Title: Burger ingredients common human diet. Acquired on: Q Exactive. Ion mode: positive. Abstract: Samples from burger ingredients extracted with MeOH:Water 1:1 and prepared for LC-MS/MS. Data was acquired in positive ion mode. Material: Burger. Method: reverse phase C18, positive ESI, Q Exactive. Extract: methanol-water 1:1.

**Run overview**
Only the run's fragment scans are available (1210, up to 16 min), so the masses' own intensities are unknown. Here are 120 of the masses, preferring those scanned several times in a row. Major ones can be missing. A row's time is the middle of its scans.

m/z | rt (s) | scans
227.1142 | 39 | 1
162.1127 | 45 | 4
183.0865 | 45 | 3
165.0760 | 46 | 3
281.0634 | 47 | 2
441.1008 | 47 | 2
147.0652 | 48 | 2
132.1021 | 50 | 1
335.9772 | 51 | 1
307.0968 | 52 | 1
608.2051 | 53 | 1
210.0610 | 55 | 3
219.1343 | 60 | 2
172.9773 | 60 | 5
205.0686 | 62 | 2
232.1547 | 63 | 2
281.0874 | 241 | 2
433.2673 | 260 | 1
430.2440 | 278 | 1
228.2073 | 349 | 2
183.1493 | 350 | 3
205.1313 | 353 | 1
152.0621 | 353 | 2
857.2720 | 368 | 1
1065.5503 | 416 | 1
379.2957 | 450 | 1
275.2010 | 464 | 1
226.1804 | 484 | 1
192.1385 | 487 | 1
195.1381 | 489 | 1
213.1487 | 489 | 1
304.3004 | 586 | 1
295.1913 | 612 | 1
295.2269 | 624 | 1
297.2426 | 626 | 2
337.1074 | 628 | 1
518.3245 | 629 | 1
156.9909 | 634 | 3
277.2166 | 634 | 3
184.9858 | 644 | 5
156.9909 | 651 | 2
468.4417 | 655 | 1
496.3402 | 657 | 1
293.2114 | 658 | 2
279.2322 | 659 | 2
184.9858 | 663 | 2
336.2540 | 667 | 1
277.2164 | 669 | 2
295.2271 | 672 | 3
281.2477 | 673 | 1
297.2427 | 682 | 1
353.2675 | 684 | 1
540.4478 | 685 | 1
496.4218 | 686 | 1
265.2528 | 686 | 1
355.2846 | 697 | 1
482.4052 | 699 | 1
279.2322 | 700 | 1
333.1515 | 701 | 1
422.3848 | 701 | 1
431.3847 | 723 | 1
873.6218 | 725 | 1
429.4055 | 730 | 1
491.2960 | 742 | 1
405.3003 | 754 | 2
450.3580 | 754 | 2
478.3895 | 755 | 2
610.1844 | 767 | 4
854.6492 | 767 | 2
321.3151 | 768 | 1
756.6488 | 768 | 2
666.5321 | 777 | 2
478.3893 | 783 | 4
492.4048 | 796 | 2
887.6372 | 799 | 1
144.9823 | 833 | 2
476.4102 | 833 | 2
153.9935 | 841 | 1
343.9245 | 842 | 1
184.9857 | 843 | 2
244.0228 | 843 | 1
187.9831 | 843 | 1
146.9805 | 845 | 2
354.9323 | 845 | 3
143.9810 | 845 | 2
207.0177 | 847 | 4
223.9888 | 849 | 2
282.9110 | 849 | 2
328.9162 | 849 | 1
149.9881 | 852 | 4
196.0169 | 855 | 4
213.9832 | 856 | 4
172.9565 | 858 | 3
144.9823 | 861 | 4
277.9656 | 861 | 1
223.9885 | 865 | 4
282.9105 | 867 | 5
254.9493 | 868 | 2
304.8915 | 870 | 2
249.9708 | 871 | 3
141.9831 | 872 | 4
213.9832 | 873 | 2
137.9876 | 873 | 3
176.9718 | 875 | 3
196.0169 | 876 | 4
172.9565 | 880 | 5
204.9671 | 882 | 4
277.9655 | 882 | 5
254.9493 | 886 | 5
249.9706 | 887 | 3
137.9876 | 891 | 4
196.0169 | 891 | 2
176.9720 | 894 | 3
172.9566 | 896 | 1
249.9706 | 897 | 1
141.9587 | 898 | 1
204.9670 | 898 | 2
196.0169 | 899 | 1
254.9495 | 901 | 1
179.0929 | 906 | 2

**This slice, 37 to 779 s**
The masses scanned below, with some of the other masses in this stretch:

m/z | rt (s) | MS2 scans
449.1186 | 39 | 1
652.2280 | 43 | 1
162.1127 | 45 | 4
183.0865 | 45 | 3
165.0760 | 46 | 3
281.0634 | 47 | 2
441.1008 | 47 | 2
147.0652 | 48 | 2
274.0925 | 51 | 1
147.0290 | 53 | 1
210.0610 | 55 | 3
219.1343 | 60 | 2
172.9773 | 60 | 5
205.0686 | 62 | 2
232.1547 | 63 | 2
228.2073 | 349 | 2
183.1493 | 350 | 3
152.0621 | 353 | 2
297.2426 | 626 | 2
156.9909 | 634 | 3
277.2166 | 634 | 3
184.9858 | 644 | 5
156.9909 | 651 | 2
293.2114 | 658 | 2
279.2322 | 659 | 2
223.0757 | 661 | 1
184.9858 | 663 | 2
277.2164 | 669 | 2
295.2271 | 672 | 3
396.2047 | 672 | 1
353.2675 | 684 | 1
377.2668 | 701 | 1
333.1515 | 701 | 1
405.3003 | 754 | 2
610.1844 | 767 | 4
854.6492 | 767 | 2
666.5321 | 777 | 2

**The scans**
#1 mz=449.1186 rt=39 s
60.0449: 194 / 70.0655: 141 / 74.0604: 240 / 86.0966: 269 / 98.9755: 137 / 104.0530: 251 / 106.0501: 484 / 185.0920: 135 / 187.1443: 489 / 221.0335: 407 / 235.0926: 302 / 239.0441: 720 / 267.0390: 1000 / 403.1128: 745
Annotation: Mass differences fit CH2O2 to 403.1128.

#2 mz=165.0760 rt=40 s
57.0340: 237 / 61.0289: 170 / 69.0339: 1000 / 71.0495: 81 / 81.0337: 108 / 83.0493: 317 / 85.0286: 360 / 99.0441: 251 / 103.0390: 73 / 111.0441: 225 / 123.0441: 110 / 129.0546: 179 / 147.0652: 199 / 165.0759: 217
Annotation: The ion is C6H13O5+. (p = 1.00)

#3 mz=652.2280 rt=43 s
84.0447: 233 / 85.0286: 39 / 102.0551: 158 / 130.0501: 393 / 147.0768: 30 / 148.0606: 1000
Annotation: No annotation.

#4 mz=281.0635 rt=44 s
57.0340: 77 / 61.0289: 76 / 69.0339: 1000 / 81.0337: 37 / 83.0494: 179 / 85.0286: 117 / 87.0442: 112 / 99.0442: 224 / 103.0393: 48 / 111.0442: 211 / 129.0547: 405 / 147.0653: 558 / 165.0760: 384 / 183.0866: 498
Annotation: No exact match. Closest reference: Sorbitol-6-phosphate, O=P(O)(O)OCC(O)C(O)C(O)C(O)CO ([M+H]+ 263.0526), shifted by +18.0106 (+H2O). 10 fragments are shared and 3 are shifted. That gives C6H18O10P+. The formula is firmer than the structure.

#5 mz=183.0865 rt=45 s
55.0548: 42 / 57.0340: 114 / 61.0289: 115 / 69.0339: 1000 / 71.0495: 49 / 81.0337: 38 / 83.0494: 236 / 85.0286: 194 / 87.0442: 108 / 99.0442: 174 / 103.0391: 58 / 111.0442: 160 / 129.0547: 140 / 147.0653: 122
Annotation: Level 3: C6H14O6 | [M+H]+ | Mannitol or isomer | OCC(O)C(O)C(O)C(O)CO

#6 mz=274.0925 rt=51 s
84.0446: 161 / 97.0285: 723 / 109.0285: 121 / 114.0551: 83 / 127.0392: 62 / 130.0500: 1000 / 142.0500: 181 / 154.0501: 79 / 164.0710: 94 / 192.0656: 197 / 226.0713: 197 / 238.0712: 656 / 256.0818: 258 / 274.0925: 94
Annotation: The ion is C11H16NO7+. (p = 0.99).
Chance of each structure for C11H17NO8 [M+H-H2O]+:
- N-Fructosyl pyroglutamate, O=C(O)C1CCC(=O)N1CC1(O)OC(CO)C(O)C1O (0.12)
- O=C(O)C1CCC(=O)N1CC1(O)OCC(O)C(O)C1O (0.07)
- O=C(CN1C(=O)CCC1C(=O)O)C(O)C(O)C(O)CO (0.04)
- something else (0.77)

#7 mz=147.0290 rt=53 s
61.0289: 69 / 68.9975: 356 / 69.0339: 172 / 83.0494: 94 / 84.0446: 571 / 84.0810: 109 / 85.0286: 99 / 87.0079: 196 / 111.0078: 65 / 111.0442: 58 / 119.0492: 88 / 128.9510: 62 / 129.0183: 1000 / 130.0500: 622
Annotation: Mass differences fit H2O to 129.0183, C2H4O2 to 87.0079.

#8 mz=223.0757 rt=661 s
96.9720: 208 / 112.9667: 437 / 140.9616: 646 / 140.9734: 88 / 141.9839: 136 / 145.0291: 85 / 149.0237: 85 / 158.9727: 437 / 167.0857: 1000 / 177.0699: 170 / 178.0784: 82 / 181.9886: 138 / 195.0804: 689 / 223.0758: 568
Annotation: Mass differences fit CO to 195.0804, CH2O2 to 177.0699. The ion is C15H11O2+.

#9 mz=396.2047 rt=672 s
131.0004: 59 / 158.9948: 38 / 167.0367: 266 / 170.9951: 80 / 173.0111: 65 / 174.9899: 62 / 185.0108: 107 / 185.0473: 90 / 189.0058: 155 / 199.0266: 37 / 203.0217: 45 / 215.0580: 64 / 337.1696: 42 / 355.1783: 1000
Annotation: Reads as metal adduct ion. (p = 0.59)

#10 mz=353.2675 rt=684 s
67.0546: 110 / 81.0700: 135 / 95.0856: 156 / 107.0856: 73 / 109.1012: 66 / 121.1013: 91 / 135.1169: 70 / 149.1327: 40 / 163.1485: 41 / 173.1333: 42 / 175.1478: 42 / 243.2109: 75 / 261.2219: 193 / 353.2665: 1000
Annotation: Unknown.

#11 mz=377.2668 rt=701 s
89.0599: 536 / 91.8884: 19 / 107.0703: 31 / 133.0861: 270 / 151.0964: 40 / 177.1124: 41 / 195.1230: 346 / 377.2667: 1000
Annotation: Probably MG 18:2, C21H38O4, as [M+Na]+. Another ion of the same compound would help confirm this. (p = 0.78)

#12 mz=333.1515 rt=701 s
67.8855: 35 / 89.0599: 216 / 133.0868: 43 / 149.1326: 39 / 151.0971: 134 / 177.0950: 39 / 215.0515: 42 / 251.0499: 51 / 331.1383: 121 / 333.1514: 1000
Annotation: No annotation.

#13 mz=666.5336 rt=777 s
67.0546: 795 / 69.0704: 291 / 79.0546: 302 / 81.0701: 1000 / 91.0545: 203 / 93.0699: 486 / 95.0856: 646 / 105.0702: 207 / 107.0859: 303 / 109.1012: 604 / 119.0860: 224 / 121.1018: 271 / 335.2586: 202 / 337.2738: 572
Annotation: No confident match or formula.

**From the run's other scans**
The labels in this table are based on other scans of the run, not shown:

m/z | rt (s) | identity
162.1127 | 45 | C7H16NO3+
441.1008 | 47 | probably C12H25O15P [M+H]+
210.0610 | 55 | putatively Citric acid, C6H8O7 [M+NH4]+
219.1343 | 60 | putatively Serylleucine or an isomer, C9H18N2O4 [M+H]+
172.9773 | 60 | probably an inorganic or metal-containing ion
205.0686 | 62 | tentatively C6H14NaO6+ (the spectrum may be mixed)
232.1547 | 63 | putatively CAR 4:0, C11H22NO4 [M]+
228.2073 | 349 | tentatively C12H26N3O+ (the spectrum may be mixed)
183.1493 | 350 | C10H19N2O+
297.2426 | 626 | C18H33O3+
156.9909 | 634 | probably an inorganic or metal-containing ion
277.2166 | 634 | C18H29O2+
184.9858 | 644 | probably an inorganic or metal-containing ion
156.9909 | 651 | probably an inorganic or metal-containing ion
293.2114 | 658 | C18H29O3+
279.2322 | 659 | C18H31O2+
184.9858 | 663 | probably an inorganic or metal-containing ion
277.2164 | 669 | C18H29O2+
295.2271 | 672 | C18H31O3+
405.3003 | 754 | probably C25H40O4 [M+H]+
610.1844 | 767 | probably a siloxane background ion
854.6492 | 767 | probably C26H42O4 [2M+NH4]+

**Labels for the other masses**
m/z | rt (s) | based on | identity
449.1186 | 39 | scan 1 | unassigned
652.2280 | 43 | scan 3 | unassigned
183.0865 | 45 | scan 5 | tentatively Mannitol or an isomer, C6H14O6 [M+H]+
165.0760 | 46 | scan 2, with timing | probably [M+H-H2O]+ of the molecule that gives 183.0865 (tentatively Mannitol or an isomer)
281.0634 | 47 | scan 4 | C6H18O10P+
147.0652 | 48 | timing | probably [M+H-2H2O]+ of the molecule that gives 183.0865 (tentatively Mannitol or an isomer)
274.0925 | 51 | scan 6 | C11H16NO7+
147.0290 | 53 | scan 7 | unassigned
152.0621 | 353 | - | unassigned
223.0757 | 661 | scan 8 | probably C15H11O2+
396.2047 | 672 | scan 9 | probably a metal adduct ion
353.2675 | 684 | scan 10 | unassigned
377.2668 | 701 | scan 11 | likely MG 18:2, C21H38O4 [M+Na]+
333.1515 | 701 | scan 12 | unassigned
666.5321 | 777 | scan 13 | unassigned

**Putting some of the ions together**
- At 45 s, 3 masses probably come from one molecule, tentatively Mannitol or an isomer (C6H14O6): 183.0865 [M+H]+, 165.0760 [M+H-H2O]+ and 147.0652 [M+H-2H2O]+.